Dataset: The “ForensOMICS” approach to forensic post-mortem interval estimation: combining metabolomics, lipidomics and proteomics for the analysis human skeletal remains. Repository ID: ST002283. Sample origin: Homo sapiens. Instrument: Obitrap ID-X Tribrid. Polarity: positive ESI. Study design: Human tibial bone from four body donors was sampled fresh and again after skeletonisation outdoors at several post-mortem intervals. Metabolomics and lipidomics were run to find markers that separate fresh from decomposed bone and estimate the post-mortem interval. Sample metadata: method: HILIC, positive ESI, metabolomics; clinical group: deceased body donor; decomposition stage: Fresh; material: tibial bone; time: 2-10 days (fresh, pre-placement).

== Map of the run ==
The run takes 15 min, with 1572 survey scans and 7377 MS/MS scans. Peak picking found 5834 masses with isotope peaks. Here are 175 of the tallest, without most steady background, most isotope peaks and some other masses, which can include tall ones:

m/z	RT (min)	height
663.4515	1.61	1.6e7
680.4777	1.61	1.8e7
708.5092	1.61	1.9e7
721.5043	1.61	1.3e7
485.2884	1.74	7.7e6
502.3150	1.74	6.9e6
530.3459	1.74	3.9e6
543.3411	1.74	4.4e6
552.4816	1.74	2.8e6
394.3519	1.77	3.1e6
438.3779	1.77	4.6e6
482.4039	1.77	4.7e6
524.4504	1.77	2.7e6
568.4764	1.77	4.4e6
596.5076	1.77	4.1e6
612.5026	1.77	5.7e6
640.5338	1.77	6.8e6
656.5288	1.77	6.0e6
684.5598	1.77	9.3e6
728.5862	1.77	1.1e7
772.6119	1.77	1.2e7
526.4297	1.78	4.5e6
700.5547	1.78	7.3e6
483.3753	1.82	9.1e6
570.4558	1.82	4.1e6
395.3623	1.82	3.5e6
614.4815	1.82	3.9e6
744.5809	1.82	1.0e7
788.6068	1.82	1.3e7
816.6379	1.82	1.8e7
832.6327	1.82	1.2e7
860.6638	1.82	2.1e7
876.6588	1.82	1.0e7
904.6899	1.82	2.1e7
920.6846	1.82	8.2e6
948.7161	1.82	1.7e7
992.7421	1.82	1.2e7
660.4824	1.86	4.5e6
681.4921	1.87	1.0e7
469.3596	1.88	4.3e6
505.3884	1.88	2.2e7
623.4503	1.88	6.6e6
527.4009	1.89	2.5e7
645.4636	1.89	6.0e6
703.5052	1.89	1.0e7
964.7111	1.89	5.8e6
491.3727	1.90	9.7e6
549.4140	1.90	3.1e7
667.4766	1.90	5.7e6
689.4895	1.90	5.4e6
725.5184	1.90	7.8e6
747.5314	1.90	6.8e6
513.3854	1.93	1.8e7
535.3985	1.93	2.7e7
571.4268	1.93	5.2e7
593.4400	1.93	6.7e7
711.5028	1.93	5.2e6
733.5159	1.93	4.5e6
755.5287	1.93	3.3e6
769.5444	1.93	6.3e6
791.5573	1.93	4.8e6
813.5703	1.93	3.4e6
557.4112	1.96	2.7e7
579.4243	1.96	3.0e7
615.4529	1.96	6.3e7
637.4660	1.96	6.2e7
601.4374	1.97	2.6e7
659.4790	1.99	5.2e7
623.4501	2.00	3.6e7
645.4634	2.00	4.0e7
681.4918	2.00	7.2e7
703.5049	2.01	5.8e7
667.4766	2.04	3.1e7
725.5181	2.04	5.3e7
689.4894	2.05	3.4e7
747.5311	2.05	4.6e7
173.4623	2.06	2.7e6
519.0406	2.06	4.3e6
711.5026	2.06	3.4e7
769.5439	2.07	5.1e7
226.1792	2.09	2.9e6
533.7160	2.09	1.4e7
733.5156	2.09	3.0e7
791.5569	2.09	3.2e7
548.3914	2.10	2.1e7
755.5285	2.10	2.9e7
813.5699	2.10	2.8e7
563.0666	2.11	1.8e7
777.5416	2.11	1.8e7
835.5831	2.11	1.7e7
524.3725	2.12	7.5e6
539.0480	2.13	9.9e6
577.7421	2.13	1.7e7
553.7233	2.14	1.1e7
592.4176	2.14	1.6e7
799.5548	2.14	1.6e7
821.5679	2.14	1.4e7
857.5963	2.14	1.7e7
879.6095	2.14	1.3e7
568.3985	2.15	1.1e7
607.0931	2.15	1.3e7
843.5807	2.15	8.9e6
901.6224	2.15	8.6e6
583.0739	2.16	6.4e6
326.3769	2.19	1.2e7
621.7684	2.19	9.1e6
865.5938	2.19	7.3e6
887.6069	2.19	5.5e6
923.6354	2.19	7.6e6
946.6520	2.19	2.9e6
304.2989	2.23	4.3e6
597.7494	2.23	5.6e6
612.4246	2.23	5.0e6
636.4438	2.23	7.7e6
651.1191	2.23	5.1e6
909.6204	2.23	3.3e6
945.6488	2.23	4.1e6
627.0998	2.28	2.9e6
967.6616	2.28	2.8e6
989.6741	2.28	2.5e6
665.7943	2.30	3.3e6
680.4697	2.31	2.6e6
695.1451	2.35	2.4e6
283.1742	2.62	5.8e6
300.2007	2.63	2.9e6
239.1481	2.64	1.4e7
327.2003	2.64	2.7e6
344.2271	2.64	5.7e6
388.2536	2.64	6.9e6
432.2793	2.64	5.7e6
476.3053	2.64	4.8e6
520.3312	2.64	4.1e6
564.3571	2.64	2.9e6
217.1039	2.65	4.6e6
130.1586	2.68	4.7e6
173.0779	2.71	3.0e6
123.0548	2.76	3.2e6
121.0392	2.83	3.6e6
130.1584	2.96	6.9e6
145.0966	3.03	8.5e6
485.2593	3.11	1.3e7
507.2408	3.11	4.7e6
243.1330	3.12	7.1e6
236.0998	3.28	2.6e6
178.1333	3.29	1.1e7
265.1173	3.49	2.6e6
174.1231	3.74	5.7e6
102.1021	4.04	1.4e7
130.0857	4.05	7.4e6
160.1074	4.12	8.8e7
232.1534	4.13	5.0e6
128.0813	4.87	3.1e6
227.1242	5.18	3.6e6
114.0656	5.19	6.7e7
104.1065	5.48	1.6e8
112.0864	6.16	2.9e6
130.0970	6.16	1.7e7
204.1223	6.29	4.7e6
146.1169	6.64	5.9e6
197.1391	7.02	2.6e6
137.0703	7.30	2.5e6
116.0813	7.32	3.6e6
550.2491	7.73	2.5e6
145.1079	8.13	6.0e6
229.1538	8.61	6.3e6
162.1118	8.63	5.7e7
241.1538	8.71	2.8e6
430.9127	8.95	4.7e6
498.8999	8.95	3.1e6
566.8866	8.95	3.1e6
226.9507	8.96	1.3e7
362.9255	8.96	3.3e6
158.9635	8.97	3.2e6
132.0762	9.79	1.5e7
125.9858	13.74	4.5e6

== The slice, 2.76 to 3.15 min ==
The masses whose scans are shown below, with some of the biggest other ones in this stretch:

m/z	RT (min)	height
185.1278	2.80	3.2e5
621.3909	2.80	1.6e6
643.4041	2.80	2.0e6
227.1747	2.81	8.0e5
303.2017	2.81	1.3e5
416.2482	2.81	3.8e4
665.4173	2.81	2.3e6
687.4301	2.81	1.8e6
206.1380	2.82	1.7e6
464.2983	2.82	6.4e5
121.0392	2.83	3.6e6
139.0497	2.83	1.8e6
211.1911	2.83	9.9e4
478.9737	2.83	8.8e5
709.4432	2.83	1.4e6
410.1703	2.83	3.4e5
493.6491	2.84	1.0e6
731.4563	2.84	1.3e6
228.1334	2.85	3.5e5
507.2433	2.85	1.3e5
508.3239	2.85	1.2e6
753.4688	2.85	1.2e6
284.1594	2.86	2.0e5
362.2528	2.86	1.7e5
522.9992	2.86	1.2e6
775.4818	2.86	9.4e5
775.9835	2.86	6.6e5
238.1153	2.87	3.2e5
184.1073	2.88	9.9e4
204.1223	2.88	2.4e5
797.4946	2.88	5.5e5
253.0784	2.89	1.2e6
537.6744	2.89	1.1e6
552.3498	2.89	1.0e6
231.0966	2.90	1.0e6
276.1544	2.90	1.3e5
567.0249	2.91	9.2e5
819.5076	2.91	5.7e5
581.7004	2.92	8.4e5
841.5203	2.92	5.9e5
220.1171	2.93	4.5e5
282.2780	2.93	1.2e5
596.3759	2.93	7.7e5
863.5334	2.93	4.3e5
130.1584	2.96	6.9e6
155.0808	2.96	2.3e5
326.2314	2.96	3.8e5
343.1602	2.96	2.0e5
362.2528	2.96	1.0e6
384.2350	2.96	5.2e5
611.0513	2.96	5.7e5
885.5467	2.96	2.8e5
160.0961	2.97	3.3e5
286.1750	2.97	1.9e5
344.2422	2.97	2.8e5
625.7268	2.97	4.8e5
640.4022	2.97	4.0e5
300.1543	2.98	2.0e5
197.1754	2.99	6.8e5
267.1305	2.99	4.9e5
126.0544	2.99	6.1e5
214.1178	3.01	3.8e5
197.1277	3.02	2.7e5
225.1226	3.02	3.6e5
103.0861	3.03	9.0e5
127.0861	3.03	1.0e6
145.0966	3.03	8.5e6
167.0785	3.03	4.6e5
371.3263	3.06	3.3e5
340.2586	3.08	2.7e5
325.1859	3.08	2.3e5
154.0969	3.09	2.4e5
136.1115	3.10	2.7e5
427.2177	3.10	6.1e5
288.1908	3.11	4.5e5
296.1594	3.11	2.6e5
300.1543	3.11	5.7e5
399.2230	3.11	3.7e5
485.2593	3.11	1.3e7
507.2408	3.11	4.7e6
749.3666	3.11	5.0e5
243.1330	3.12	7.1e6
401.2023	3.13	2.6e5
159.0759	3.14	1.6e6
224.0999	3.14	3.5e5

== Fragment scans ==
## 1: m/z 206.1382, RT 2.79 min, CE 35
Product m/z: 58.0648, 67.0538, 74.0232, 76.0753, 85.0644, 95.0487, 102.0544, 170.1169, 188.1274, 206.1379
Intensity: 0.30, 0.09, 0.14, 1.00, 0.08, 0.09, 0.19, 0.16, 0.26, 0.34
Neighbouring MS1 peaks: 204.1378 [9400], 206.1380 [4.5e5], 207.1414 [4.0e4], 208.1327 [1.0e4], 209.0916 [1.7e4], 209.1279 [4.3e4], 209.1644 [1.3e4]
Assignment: Level 2: Dexpanthenol | C9H19NO4 | [M+H]+ | CC(C)(CO)C(O)C(=O)NCCCO.
Peak assignments:
  58.0648 C3H8N+
  67.0538 C5H7+
  74.0232 C2H4NO2+
  76.0753 C3H10NO+
  85.0644 C5H9O+
  95.0487 C6H7O+
  102.0544 C4H8NO2+ (piece *C(=O)NCCCO)
  170.1169 C9H16NO2+ (loss of 2 H2O)
  188.1274 C9H18NO3+ (loss of H2O)
  206.1379 precursor

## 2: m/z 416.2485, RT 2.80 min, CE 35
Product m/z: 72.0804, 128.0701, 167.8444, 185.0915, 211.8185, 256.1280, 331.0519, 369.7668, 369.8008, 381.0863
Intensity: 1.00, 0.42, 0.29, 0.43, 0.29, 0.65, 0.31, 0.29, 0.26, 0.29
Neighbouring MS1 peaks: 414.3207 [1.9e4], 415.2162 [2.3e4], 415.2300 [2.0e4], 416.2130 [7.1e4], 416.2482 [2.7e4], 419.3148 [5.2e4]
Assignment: No confident match or formula. The spectrum may be mixed.

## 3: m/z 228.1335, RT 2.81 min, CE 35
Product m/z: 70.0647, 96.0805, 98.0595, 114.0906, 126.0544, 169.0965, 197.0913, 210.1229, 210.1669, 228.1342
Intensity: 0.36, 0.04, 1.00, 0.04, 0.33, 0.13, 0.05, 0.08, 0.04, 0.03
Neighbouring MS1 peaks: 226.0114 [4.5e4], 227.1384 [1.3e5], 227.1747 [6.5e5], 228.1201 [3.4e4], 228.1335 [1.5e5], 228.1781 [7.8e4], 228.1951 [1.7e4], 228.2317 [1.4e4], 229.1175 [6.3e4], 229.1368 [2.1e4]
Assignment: Ion C10H18N3O3+, likely [M+H]+ of C10H17N3O3; structure open. (p = 0.80) The spectrum may be mixed.
Peak assignments:
  70.0647 C4H8N+
  96.0805 C6H10N+
  98.0595 C5H8NO+
  126.0544 C6H8NO2+
  169.0965 C8H13N2O2+ (loss of C2H5NO)
  197.0913 C9H13N2O3+ (loss of CH5N)
  210.1229 C10H16N3O2+ (loss of H2O)
  228.1342 precursor
Ranked candidates for C10H17N3O3 [M+H]+:
  CNC(=O)C(C)NC(=O)C1CCCN1C=O (in silico) 20%
  something else 80%

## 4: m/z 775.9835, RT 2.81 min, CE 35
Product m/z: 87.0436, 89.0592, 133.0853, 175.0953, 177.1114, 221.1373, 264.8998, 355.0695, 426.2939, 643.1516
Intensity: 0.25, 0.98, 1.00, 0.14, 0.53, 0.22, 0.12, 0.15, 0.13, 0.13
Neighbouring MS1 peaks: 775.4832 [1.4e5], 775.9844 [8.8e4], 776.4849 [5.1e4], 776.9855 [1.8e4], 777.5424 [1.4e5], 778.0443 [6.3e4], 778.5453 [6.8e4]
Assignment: Unassigned. The spectrum may be mixed.

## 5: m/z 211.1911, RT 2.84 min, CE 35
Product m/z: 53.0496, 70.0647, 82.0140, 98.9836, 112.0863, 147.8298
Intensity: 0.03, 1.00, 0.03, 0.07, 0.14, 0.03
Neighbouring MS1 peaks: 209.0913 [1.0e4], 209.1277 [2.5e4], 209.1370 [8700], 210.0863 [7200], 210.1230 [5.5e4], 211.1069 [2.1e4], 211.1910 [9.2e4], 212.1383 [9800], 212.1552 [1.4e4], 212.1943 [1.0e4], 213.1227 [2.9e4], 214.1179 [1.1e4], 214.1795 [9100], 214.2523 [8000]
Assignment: Tentative composition C11H23N4+. (p = 0.87).
Peak assignments:
  70.0647 C4H8N+
  112.0863 C5H10N3+ (loss of C6H13N)

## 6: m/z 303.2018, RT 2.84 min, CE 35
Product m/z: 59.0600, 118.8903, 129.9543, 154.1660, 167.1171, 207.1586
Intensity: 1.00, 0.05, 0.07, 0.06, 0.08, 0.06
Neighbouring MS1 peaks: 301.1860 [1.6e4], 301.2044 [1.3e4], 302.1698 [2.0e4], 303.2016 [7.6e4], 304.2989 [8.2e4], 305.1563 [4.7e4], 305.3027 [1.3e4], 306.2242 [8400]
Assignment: Tentative composition C13H27N4O4+. This ion alone may not settle the call. (p = 0.86).
Peak assignments:
  59.0600 C2H7N2+
  167.1171 C9H15N2O+

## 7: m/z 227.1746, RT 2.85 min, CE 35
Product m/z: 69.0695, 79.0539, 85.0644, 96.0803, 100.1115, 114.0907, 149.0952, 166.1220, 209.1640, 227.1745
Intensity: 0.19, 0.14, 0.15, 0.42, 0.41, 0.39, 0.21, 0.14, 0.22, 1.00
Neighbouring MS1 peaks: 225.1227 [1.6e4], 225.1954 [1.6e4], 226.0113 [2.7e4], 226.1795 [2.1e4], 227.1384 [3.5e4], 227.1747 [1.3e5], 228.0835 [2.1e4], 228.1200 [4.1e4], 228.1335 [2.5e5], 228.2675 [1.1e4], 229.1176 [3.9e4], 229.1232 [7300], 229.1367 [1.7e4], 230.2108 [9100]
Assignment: The ion is C12H23N2O2+. (p = 0.98).
Peak assignments:
  69.0695 C5H9+
  79.0539 C6H7+
  85.0644 C5H9O+
  96.0803 C6H10N+
  100.1115 C6H14N+
  114.0907 C6H12NO+
  149.0952 C10H13O+
  166.1220 C10H16NO+ (loss of C2H7NO)
  209.1640 C12H21N2O+ (loss of H2O)
  227.1745 precursor

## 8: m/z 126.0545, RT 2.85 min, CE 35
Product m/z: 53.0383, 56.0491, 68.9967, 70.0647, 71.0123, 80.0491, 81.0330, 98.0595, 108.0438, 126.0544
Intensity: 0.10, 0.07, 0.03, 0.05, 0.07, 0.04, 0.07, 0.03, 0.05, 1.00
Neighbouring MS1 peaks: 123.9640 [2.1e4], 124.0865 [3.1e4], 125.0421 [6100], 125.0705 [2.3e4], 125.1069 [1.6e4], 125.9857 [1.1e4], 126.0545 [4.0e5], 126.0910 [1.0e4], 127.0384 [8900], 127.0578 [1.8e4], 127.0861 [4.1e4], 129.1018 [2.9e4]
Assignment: The ion is C6H8NO2+. May be an in-source fragment. (p = 1.00).
Peak assignments:
  53.0383 C4H5+ (loss of C2H3NO2)
  56.0491 C3H6N+ (loss of C3H2O2)
  68.9967 C3HO2+ (loss of C3H7N)
  70.0647 C4H8N+ (loss of C2O2)
  71.0123 C3H3O2+ (loss of C3H5N)
  80.0491 C5H6N+ (loss of CH2O2)
  81.0330 C5H5O+ (loss of CH3NO)
  98.0595 C5H8NO+ (loss of CO)
  108.0438 C6H6NO+ (loss of H2O)
  126.0544 precursor

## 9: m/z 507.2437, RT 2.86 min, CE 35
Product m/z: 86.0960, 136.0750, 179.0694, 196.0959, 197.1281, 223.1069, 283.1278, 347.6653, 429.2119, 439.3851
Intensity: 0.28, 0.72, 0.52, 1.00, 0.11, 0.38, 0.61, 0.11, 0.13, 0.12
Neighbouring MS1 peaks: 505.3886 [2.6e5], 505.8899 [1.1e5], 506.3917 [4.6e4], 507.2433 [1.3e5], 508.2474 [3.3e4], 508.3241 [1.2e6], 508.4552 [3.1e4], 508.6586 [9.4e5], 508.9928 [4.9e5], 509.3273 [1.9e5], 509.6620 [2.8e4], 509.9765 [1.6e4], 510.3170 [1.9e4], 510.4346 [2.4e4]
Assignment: Ion C24H35N4O8+, likely [M+H]+ of C24H34N4O8; structure open. (p = 0.94).
Peak assignments:
  86.0960 C5H12N+
  136.0750 C8H10NO+
  179.0694 C10H11O3+
  196.0959 C10H14NO3+
  197.1281 C10H17N2O2+
  223.1069 C11H15N2O3+
  283.1278 C13H19N2O5+
  429.2119 C22H29N4O5+ (loss of C2H6O3)
Ranked candidates for C24H34N4O8 [M+H]+:
  COC(=O)C(Cc1ccc(O)cc1)NC(=O)C(CO)NC(=O)C(CC(C)C)NC(=O)C1CCC(=O)N1 (in silico) 7%
  CCC(C)C(NC(=O)C1CCC(=O)N1)C(=O)NC(CO)C(=O)NC(Cc1ccc(O)cc1)C(=O)OC (in silico) 4%
  something else 89%

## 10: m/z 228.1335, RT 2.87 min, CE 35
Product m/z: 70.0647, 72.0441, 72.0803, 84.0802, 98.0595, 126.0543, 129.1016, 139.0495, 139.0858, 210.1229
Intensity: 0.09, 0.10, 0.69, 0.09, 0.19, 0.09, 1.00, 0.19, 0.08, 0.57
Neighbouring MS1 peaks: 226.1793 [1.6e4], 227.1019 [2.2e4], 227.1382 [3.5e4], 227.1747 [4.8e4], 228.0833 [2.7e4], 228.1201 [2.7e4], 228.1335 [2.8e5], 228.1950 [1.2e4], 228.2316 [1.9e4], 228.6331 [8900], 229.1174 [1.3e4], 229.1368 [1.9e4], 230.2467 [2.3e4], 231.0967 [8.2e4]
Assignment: Ion C10H18N3O3+, likely [M+H]+ of C10H17N3O3; structure open. (p = 0.89). Class: Carboxylic acids and derivatives.
Peak assignments:
  70.0647 C4H8N+
  72.0441 C3H6NO+
  72.0803 C4H10N+
  84.0802 C5H10N+
  98.0595 C5H8NO+
  126.0543 C6H8NO2+
  129.1016 C6H13N2O+ (loss of C4H5NO2)
  139.0495 C6H7N2O2+ (loss of C4H11NO)
  139.0858 C7H11N2O+ (loss of C3H7NO2)
  210.1229 C10H16N3O2+ (loss of H2O)

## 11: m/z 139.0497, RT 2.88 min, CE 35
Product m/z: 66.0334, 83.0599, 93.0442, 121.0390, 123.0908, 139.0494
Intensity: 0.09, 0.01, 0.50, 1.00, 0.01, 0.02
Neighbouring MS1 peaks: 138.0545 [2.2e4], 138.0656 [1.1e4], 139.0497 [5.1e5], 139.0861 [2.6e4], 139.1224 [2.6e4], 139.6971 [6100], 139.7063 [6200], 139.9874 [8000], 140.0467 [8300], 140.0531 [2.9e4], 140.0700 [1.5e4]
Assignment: The ion is C6H7N2O2+. (p = 1.00).
Peak assignments:
  66.0334 C4H4N+ (loss of C2H3NO2)
  93.0442 C5H5N2+ (loss of CH2O2)
  121.0390 C6H5N2O+ (loss of H2O)
  139.0494 precursor

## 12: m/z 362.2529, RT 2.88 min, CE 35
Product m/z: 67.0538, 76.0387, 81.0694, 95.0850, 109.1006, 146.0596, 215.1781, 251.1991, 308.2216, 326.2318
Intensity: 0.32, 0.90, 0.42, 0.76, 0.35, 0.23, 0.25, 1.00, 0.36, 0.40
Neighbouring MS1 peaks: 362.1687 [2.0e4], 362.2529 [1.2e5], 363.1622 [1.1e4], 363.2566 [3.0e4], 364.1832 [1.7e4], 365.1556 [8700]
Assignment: Ion C18H36NO6+, likely [M+H]+ of C18H35NO6; structure open. (p = 0.92).
Peak assignments:
  67.0538 C5H7+
  76.0387 C2H6NO2+
  81.0694 C6H9+
  95.0850 C7H11+
  109.1006 C8H13+
  146.0596 C9H8NO+
  215.1781 C16H23+
  251.1991 C16H27O2+
  326.2318 C18H32NO4+ (loss of 2 H2O)
Ranked candidates for C18H35NO6 [M+H]+:
  O=C(O)CNC(=O)CCCCCCCC(O)C(O)CCCCCCO (in silico) 19%
  something else 81%

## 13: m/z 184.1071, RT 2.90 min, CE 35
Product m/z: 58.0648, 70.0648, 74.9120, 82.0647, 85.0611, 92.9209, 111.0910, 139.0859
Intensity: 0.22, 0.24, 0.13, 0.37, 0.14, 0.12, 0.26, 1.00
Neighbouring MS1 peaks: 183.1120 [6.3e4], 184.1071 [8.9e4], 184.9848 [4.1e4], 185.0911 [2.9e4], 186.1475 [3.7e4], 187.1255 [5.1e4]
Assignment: Ion C8H14N3O2+, likely [M+H]+ of C8H13N3O2; structure open. (p = 0.87).
Peak assignments:
  58.0648 C3H8N+
  70.0648 C4H8N+
  82.0647 C5H8N+
  111.0910 C6H11N2+ (loss of C2H3NO2)
  139.0859 C7H11N2O+ (loss of CH3NO)

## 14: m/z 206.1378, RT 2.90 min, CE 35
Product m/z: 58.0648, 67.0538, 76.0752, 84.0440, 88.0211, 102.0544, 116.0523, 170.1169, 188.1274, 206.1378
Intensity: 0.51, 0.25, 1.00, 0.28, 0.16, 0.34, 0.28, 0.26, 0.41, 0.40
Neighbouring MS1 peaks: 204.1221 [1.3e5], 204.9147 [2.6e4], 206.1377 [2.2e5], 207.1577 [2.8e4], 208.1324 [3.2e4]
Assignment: Formula C9H19NO4, ion [M+H]+. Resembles Dexpanthenol (CC(C)(CO)C(O)C(=O)NCCCO) but not peak for peak; possibly an isomer.
Peak assignments:
  58.0648 C3H8N+
  67.0538 C5H7+
  76.0752 C3H10NO+
  84.0440 C4H6NO+
  102.0544 C4H8NO2+
  170.1169 C9H16NO2+ (loss of 2 H2O)
  188.1274 C9H18NO3+ (loss of H2O)
  206.1378 precursor

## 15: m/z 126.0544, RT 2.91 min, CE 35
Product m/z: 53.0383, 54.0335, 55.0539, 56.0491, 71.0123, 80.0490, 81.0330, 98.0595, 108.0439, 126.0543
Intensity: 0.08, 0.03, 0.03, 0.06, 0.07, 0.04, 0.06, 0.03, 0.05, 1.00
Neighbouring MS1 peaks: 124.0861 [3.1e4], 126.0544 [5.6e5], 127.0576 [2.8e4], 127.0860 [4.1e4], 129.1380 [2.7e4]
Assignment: Ion C6H8NO2+, likely [M+H]+ of C6H7NO2; structure open. (p = 0.99).
Peak assignments:
  53.0383 C4H5+ (loss of C2H3NO2)
  54.0335 C3H4N+ (loss of C3H4O2)
  55.0539 C4H7+ (loss of C2HNO2)
  56.0491 C3H6N+ (loss of C3H2O2)
  71.0123 C3H3O2+ (loss of C3H5N)
  80.0490 C5H6N+ (loss of CH2O2)
  81.0330 C5H5O+ (loss of CH3NO)
  98.0595 C5H8NO+ (loss of CO)
  108.0439 C6H6NO+ (loss of H2O)
  126.0543 precursor
Ranked candidates for C6H7NO2 [M+H]+:
  2-methyl-4H-1,4-oxazepin-5-one, CC1=CNC(=O)C=CO1 6%
  Cc1occc(=O)c1N (in silico) 4%
  Cc1c(N)occc1=O (in silico) 3%
  something else 87%

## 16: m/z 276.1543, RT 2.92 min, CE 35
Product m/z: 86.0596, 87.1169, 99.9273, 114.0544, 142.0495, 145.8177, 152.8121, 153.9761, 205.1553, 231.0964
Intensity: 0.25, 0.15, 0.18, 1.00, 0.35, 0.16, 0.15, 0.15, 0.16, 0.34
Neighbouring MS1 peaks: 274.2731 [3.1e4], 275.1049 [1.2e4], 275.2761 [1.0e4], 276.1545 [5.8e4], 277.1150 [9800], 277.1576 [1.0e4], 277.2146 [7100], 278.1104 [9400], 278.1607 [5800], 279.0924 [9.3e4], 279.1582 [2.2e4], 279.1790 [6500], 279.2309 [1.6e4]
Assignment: Tentative composition C11H22N3O5+. (p = 0.64).
Peak assignments:
  86.0596 C4H8NO+
  87.1169 C6H15+
  114.0544 C5H8NO2+
  142.0495 C6H8NO3+
  231.0964 C9H15N2O5+ (loss of C2H7N)

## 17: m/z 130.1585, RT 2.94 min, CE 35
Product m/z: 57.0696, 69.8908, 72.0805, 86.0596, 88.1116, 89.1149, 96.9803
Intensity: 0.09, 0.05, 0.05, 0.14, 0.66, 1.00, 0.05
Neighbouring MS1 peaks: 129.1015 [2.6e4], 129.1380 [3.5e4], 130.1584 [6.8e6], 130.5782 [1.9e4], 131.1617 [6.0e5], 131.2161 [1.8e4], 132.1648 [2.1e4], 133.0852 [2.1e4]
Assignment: The ion is C8H20N+. Much of the strong signal is not assigned to this ion.

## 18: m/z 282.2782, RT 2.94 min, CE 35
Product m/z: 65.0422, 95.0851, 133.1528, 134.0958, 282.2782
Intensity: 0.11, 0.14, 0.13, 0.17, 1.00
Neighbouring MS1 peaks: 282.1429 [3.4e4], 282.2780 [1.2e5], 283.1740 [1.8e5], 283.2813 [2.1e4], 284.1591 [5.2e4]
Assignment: The ion is C18H36NO+.

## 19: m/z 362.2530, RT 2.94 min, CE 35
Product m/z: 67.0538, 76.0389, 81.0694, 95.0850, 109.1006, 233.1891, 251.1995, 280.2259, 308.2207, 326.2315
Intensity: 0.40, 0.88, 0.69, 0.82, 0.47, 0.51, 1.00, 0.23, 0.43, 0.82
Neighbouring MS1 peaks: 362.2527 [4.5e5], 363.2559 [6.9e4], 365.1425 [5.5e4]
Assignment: Ion C18H36NO6+, likely [M+H]+ of C18H35NO6; structure open. (p = 0.99).
Peak assignments:
  67.0538 C5H7+
  76.0389 C2H6NO2+
  81.0694 C6H9+
  95.0850 C7H11+
  109.1006 C8H13+
  233.1891 C16H25O+
  251.1995 C16H27O2+
  280.2259 C17H30NO2+
  308.2207 C18H30NO3+ (loss of 3 H2O)
  326.2315 C18H32NO4+ (loss of 2 H2O)
Ranked candidates for C18H35NO6 [M+H]+:
  O=C(O)CNC(=O)CCCCCCCC(O)C(O)CCCCCCO (in silico) 16%
  something else 84%

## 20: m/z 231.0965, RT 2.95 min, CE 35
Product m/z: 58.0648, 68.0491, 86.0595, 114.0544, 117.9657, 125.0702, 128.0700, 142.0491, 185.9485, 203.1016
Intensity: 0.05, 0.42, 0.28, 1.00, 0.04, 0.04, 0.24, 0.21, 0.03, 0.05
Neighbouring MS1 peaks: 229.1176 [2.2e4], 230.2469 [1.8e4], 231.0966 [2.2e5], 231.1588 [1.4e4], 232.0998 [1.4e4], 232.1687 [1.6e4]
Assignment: Ion C9H15N2O5+, likely [M+H]+ of C9H14N2O5; structure open. (p = 0.96). Class: Carboxylic acids and derivatives.
Peak assignments:
  58.0648 C3H8N+
  68.0491 C4H6N+
  86.0595 C4H8NO+
  114.0544 C5H8NO2+
  125.0702 C6H9N2O+
  128.0700 C6H10NO2+
  142.0491 C6H8NO3+ (loss of C3H7NO2)
  203.1016 C8H15N2O4+ (loss of CO)
Ranked candidates for C9H14N2O5 [M+H]+:
  COC(=O)CNC(=O)C1CC(O)CN1C=O (in silico) 15%
  CC(NC(=O)C1CC(O)CN1C=O)C(=O)O (in silico) 3%
  something else 82%

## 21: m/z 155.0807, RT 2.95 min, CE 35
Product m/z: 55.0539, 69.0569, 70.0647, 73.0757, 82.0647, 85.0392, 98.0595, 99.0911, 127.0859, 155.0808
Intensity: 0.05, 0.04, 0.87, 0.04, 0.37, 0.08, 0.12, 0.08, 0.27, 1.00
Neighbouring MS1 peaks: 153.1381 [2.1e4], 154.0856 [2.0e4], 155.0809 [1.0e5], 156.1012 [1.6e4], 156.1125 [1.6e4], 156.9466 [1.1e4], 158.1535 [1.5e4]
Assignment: [M+H]+ of C7H10N2O2; probably Cyclo-prolylglycine, O=C1NCC(=O)N2CCCC12 or a near isomer. (p = 0.73).
Peak assignments:
  55.0539 C4H7+
  70.0647 C4H8N+ (loss of C3H3NO2)
  73.0757 C3H9N2+ (loss of C4H2O2)
  82.0647 C5H8N+ (loss of C2H3NO2)
  85.0392 C3H5N2O+ (loss of C4H6O)
  98.0595 C5H8NO+ (loss of C2H3NO)
  99.0911 C5H11N2+ (loss of C2O2)
  127.0859 C6H11N2O+ (loss of CO)
  155.0808 precursor
Ranked candidates for C7H10N2O2 [M+H]+:
  Cyclo-prolylglycine, O=C1NCC(=O)N2CCCC12 45%
  something else 55%

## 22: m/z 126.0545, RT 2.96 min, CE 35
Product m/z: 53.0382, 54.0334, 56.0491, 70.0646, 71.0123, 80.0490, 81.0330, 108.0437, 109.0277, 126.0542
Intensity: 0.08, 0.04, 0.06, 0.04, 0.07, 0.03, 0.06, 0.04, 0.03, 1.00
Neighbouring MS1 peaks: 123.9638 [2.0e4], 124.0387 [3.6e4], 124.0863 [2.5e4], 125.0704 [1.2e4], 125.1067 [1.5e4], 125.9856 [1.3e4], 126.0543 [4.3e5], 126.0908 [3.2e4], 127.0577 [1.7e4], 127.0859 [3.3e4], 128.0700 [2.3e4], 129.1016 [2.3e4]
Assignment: The ion is C6H8NO2+. (p = 1.00).
Peak assignments:
  53.0382 C4H5+ (loss of C2H3NO2)
  54.0334 C3H4N+ (loss of C3H4O2)
  56.0491 C3H6N+ (loss of C3H2O2)
  70.0646 C4H8N+ (loss of C2O2)
  71.0123 C3H3O2+ (loss of C3H5N)
  80.0490 C5H6N+ (loss of CH2O2)
  81.0330 C5H5O+ (loss of CH3NO)
  108.0437 C6H6NO+ (loss of H2O)
  109.0277 C6H5O2+ (loss of NH3)
  126.0542 precursor

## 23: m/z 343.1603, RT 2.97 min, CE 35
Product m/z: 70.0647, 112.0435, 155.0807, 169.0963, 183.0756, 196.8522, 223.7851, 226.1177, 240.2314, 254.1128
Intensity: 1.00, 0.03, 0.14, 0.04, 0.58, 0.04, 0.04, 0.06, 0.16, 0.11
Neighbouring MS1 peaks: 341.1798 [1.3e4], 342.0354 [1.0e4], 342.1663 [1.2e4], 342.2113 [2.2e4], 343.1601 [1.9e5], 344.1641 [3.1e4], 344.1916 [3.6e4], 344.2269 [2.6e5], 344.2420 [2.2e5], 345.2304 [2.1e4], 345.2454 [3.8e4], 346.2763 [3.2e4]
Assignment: The ion is C14H23N4O6+. (p = 0.92).
Peak assignments:
  70.0647 C4H8N+
  155.0807 C7H11N2O2+
  169.0963 C8H13N2O2+
  183.0756 C8H11N2O3+
  226.1177 C10H16N3O3+
  254.1128 C11H16N3O4+ (loss of C3H7NO2)

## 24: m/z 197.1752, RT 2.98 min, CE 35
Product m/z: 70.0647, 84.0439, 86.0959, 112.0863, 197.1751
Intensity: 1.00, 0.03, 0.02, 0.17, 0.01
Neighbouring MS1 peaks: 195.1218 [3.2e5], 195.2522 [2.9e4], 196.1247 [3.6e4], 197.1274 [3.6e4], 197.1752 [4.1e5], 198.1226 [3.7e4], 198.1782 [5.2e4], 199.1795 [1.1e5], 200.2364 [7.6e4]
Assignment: Ion C10H21N4+, likely [M+H]+ of C10H20N4; structure open. (p = 0.72).
Peak assignments:
  70.0647 C4H8N+
  112.0863 C5H10N3+ (loss of C5H11N)
  197.1751 precursor

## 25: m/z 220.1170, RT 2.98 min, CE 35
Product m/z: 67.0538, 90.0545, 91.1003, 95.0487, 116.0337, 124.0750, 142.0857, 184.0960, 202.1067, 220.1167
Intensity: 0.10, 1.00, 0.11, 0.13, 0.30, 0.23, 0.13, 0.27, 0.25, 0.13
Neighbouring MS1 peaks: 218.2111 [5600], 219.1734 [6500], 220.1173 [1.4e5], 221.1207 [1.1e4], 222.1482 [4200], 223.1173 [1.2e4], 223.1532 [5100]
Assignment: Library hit: pantothenic acid; C9H17NO5; [M+H]+; CC(C)(CO)C(O)C(=O)NCCC(=O)O.
Peak assignments:
  67.0538 C5H7+
  90.0545 C3H8NO2+
  95.0487 C6H7O+
  116.0337 C4H6NO3+ (piece *C(=O)NCCC(=O)O)
  124.0750 C7H10NO+
  142.0857 C7H12NO2+ (loss of C2H6O3)
  184.0960 C9H14NO3+ (loss of 2 H2O)
  202.1067 C9H16NO4+ (loss of H2O)
  220.1167 precursor

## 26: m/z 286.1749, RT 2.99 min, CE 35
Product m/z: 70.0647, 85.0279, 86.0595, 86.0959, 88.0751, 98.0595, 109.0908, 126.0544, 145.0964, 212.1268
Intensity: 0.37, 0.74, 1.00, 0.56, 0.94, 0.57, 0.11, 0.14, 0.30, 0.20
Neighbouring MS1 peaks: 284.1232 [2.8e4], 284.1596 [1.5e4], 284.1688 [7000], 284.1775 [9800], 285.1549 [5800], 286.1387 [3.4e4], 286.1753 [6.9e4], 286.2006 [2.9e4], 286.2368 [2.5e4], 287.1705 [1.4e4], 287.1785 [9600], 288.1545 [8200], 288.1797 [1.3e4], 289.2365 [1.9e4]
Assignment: Ion C13H24N3O4+, likely [M+H]+ of C13H23N3O4; structure open. (p = 0.75) The spectrum may be mixed.
Peak assignments:
  70.0647 C4H8N+
  85.0279 C4H5O2+
  86.0595 C4H8NO+
  86.0959 C5H12N+
  88.0751 C4H10NO+
  98.0595 C5H8NO+
  126.0544 C6H8NO2+
  145.0964 C6H13N2O2+
  212.1268 C11H18NO3+ (loss of C2H6N2O)

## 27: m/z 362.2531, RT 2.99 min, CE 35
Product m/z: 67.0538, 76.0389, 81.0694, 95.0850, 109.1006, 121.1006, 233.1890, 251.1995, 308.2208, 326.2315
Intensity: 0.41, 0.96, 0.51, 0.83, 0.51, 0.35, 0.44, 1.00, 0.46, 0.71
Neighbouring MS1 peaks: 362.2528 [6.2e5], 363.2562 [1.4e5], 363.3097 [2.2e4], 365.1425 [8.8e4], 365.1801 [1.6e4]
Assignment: Ion C18H36NO6+, likely [M+H]+ of C18H35NO6; structure open. (p = 0.99).
Peak assignments:
  67.0538 C5H7+
  76.0389 C2H6NO2+
  81.0694 C6H9+
  95.0850 C7H11+
  109.1006 C8H13+
  121.1006 C9H13+
  233.1890 C16H25O+
  251.1995 C16H27O2+
  308.2208 C18H30NO3+ (loss of 3 H2O)
  326.2315 C18H32NO4+ (loss of 2 H2O)
Ranked candidates for C18H35NO6 [M+H]+:
  O=C(O)CNC(=O)CCCCCCCC(O)C(O)CCCCCCO (in silico) 16%
  something else 84%

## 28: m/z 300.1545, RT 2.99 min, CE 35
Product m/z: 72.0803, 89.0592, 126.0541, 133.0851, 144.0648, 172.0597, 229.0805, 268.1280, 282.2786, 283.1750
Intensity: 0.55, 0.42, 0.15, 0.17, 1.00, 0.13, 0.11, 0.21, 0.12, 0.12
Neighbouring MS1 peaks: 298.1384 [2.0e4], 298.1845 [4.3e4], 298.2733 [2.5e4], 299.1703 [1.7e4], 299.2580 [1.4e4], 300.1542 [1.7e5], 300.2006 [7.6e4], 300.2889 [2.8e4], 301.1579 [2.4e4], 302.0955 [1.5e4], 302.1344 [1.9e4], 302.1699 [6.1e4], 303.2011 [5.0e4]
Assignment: Ion C13H22N3O5+, likely [M+H]+ of C13H21N3O5; structure open. (p = 0.76).
Peak assignments:
  72.0803 C4H10N+
  89.0592 C4H9O2+
  126.0541 C6H8NO2+
  133.0851 C6H13O3+
  144.0648 C6H10NO3+
  172.0597 C7H10NO4+
  229.0805 C9H13N2O5+ (loss of C4H9N)
  268.1280 C12H18N3O4+ (loss of CH4O)

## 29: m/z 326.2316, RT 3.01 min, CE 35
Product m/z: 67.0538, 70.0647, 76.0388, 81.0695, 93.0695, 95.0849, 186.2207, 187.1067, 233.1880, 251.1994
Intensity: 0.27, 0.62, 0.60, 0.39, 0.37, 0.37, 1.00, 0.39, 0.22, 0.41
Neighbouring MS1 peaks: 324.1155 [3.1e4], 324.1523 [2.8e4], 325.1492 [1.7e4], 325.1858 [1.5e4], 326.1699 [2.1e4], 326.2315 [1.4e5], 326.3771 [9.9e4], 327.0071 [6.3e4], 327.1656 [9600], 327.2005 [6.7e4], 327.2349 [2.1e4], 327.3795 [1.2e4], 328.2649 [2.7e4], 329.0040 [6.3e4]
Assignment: Appears at about the same time as scan 19, and the two masses fit one molecule, C18H35NO6, as [M+H]+ there and [M+H-2H2O]+ here. So this ion is probably C18H32NO4+.
Peak assignments:
  67.0538 C5H7+
  70.0647 C4H8N+
  76.0388 C2H6NO2+
  81.0695 C6H9+
  93.0695 C7H9+
  95.0849 C7H11+
  186.2207 C12H28N+
  233.1880 C16H25O+ (loss of C2H7NO3)
  251.1994 C16H27O2+ (loss of C2H5NO2)

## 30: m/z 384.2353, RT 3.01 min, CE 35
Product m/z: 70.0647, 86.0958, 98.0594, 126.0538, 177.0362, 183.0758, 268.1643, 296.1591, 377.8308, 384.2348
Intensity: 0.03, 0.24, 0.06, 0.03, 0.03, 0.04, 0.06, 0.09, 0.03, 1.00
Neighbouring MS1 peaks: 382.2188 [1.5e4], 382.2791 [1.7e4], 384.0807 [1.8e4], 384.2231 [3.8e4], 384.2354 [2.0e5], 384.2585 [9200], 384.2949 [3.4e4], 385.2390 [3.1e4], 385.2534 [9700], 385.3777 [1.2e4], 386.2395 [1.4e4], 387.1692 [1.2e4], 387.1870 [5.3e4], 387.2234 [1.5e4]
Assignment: Comes out with scan 19, and the two masses fit one molecule, C18H35NO6, as [M+H]+ there and [M+Na]+ here. So this ion is probably C18H35NNaO6+.
Peak assignments:
  70.0647 C4H8N+
  86.0958 C5H12N+
  98.0594 C5H8NO+
  126.0538 C6H8NO2+
  177.0362 C4H10NaO6+
  384.2348 precursor

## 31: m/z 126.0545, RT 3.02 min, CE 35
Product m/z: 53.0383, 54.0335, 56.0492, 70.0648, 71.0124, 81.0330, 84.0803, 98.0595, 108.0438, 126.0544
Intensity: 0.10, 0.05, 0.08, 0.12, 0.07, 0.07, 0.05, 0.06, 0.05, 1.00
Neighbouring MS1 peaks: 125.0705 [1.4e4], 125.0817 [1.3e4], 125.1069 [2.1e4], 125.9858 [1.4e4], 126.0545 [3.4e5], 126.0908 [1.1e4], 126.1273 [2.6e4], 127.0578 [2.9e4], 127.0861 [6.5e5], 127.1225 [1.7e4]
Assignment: The ion is C6H8NO2+. (p = 1.00).
Peak assignments:
  53.0383 C4H5+ (loss of C2H3NO2)
  54.0335 C3H4N+ (loss of C3H4O2)
  56.0492 C3H6N+ (loss of C3H2O2)
  70.0648 C4H8N+ (loss of C2O2)
  71.0124 C3H3O2+ (loss of C3H5N)
  81.0330 C5H5O+ (loss of CH3NO)
  98.0595 C5H8NO+ (loss of CO)
  108.0438 C6H6NO+ (loss of H2O)
  126.0544 precursor

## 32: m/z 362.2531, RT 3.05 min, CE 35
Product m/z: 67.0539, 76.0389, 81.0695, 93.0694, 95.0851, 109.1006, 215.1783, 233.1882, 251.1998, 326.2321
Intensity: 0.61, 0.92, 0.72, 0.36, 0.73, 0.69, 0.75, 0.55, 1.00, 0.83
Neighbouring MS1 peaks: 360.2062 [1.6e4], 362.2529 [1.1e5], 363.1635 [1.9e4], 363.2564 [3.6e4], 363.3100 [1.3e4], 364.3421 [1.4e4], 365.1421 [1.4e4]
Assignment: Ion C18H36NO6+, likely [M+H]+ of C18H35NO6; structure open. (p = 0.93).
Peak assignments:
  67.0539 C5H7+
  76.0389 C2H6NO2+
  81.0695 C6H9+
  93.0694 C7H9+
  95.0851 C7H11+
  109.1006 C8H13+
  215.1783 C16H23+
  233.1882 C16H25O+
  251.1998 C16H27O2+
Ranked candidates for C18H35NO6 [M+H]+:
  O=C(O)CNC(=O)CCCCCCCC(O)C(O)CCCCCCO (in silico) 19%
  something else 81%

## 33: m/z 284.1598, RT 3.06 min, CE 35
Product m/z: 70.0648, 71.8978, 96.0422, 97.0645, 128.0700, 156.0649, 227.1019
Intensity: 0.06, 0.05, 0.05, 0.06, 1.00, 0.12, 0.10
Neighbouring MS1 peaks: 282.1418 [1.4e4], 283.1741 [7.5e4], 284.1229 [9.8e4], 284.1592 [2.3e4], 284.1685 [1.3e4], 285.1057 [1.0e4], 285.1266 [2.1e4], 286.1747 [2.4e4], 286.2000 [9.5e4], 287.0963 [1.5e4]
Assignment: Tentative composition C13H22N3O4+. (p = 0.80) The spectrum may be mixed.
Peak assignments:
  70.0648 C4H8N+
  97.0645 C6H9O+
  128.0700 C6H10NO2+
  156.0649 C7H10NO3+
  227.1019 C10H15N2O4+ (loss of C3H7N)

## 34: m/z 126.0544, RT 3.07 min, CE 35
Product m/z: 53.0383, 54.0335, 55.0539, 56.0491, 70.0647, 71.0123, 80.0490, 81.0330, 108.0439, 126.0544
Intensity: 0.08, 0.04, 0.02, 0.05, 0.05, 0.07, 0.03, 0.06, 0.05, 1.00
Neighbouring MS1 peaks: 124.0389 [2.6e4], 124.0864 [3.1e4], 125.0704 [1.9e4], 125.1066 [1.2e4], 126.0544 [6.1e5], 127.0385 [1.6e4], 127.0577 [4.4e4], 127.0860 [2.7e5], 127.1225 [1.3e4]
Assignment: The ion is C6H8NO2+. (p = 1.00).
Peak assignments:
  53.0383 C4H5+ (loss of C2H3NO2)
  54.0335 C3H4N+ (loss of C3H4O2)
  55.0539 C4H7+ (loss of C2HNO2)
  56.0491 C3H6N+ (loss of C3H2O2)
  70.0647 C4H8N+ (loss of C2O2)
  71.0123 C3H3O2+ (loss of C3H5N)
  80.0490 C5H6N+ (loss of CH2O2)
  81.0330 C5H5O+ (loss of CH3NO)
  108.0439 C6H6NO+ (loss of H2O)
  126.0544 precursor

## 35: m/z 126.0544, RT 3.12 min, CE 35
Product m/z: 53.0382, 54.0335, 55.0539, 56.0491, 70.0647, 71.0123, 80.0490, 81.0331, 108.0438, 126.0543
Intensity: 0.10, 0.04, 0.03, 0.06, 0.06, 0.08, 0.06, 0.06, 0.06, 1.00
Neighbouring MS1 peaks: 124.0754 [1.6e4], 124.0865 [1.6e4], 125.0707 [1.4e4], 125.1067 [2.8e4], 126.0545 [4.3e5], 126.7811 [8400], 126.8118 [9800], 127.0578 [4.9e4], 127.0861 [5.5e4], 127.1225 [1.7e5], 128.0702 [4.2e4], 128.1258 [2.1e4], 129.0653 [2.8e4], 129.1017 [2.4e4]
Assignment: The ion is C6H8NO2+. (p = 1.00).
Peak assignments:
  53.0382 C4H5+ (loss of C2H3NO2)
  54.0335 C3H4N+ (loss of C3H4O2)
  55.0539 C4H7+ (loss of C2HNO2)
  56.0491 C3H6N+ (loss of C3H2O2)
  70.0647 C4H8N+ (loss of C2O2)
  71.0123 C3H3O2+ (loss of C3H5N)
  80.0490 C5H6N+ (loss of CH2O2)
  81.0331 C5H5O+ (loss of CH3NO)
  108.0438 C6H6NO+ (loss of H2O)
  126.0543 precursor

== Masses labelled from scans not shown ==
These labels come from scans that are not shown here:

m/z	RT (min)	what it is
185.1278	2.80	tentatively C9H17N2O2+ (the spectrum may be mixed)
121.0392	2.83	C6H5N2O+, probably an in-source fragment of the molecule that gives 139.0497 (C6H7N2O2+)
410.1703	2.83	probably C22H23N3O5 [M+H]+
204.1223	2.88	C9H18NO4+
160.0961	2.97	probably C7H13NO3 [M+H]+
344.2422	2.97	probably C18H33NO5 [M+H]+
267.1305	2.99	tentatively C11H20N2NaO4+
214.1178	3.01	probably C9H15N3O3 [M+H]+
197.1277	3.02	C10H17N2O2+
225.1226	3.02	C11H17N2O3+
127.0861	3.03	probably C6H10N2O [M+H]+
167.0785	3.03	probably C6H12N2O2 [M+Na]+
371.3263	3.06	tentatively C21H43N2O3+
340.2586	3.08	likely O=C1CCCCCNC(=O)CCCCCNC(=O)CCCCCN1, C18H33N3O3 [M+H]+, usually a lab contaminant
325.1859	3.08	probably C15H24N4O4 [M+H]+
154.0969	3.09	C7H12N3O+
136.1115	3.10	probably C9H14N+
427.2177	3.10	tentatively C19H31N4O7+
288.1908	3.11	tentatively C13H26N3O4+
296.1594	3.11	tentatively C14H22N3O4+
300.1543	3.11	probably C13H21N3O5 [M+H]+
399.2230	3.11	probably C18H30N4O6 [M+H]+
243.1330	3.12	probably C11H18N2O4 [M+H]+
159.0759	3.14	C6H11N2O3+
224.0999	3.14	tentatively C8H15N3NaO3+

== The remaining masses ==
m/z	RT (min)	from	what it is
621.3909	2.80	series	likely an ethoxylated polymer, one of a series 44.026 Da apart in neutral mass
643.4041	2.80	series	likely an ethoxylated polymer, one of a series 44.026 Da apart in neutral mass
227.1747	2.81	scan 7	C12H23N2O2+
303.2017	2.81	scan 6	tentatively C13H27N4O4+
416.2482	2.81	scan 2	unknown
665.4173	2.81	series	likely an ethoxylated polymer, one of a series 44.026 Da apart in neutral mass
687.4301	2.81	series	likely an ethoxylated polymer, one of a series 44.026 Da apart in neutral mass
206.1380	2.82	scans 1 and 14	putatively Dexpanthenol, C9H19NO4 [M+H]+
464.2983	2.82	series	likely an ethoxylated polymer, one of a series 44.026 Da apart in neutral mass
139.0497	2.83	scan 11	C6H7N2O2+
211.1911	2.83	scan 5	tentatively C11H23N4+
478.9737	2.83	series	likely an ethoxylated polymer, one of a series 44.026 Da apart in neutral mass
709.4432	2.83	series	likely an ethoxylated polymer, one of a series 44.026 Da apart in neutral mass
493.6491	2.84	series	likely an ethoxylated polymer, one of a series 44.026 Da apart in neutral mass
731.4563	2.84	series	likely an ethoxylated polymer, one of a series 44.026 Da apart in neutral mass
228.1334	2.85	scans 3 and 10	probably C10H17N3O3 [M+H]+ (the spectrum may be mixed)
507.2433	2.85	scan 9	probably C24H34N4O8 [M+H]+
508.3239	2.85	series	likely an ethoxylated polymer, one of a series 44.026 Da apart in neutral mass
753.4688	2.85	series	likely an ethoxylated polymer, one of a series 44.026 Da apart in neutral mass
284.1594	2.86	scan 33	tentatively C13H22N3O4+ (the spectrum may be mixed)
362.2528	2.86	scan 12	probably C18H35NO6 [M+H]+
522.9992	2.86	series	likely an ethoxylated polymer, one of a series 44.026 Da apart in neutral mass
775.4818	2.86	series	likely an ethoxylated polymer, one of a series 44.026 Da apart in neutral mass
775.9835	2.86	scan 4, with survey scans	probably an isotope peak of 775.4818
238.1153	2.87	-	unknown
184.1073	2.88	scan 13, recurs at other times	probably C8H13N3O2 [M+H]+ (perhaps background, or a peak's tail)
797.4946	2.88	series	likely an ethoxylated polymer, one of a series 44.026 Da apart in neutral mass
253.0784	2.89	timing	probably [M+Na]+ of the molecule that gives 231.0966 (C9H14N2O5)
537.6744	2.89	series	likely an ethoxylated polymer, one of a series 44.026 Da apart in neutral mass
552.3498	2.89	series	likely an ethoxylated polymer, one of a series 44.026 Da apart in neutral mass
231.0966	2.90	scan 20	probably C9H14N2O5 [M+H]+
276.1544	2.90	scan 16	tentatively C11H22N3O5+
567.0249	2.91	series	likely an ethoxylated polymer, one of a series 44.026 Da apart in neutral mass
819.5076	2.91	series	likely an ethoxylated polymer, one of a series 44.026 Da apart in neutral mass
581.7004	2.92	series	likely an ethoxylated polymer, one of a series 44.026 Da apart in neutral mass
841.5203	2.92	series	likely an ethoxylated polymer, one of a series 44.026 Da apart in neutral mass
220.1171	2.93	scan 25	putatively pantothenic acid, C9H17NO5 [M+H]+
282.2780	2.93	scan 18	probably C18H36NO+
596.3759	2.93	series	likely an ethoxylated polymer, one of a series 44.026 Da apart in neutral mass
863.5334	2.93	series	likely an ethoxylated polymer, one of a series 44.026 Da apart in neutral mass
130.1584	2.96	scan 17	probably C8H20N+ (the spectrum may be mixed)
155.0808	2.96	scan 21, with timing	likely Cyclo-prolylglycine or an isomer, C7H10N2O2 [M+H]+, though it may just be an in-source fragment of the molecule that gives 343.1602 (C14H23N4O6+)
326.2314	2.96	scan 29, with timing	probably [M+H-2H2O]+ of the molecule that gives 362.2528 (C18H35NO6)
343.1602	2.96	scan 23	C14H23N4O6+
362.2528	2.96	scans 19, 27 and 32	probably C18H35NO6 [M+H]+
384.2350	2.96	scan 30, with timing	probably [M+Na]+ of the molecule that gives 362.2528 (C18H35NO6)
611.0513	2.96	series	likely an ethoxylated polymer, one of a series 44.026 Da apart in neutral mass
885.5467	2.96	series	likely an ethoxylated polymer, one of a series 44.026 Da apart in neutral mass
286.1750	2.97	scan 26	probably C13H23N3O4 [M+H]+ (the spectrum may be mixed)
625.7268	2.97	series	likely an ethoxylated polymer, one of a series 44.026 Da apart in neutral mass
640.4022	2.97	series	likely an ethoxylated polymer, one of a series 44.026 Da apart in neutral mass
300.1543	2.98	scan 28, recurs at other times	probably C13H21N3O5 [M+H]+ (perhaps background, or a peak's tail)
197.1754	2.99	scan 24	probably C10H20N4 [M+H]+
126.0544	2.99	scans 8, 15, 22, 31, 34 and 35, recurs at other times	probably C6H7NO2 [M+H]+ (perhaps background, or a peak's tail)
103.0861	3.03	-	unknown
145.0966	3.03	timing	probably [M+H]+ of the molecule that gives 167.0785 (C6H12N2O2)
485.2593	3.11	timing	probably [2M+H]+ of the molecule that gives 243.1330 (C11H18N2O4)
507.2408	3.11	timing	probably [2M+Na]+ of the molecule that gives 243.1330 (C11H18N2O4)
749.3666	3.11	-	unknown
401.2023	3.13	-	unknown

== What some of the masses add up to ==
- At 2.90 min, 2 masses probably come from one molecule, C9H14N2O5: 231.0966 [M+H]+ and 253.0784 [M+Na]+.
- At 2.96 min, 3 masses probably come from one molecule, C18H35NO6: 362.2528 [M+H]+, 384.2350 [M+Na]+ and 326.2314 [M+H-2H2O]+.
- At 3.03 min, 2 masses probably come from one molecule, C6H12N2O2: 167.0785 [M+Na]+ and 145.0966 [M+H]+.
- At 3.12 min, 3 masses probably come from one molecule, C11H18N2O4: 243.1330 [M+H]+, 485.2593 [2M+H]+ and 507.2408 [2M+Na]+.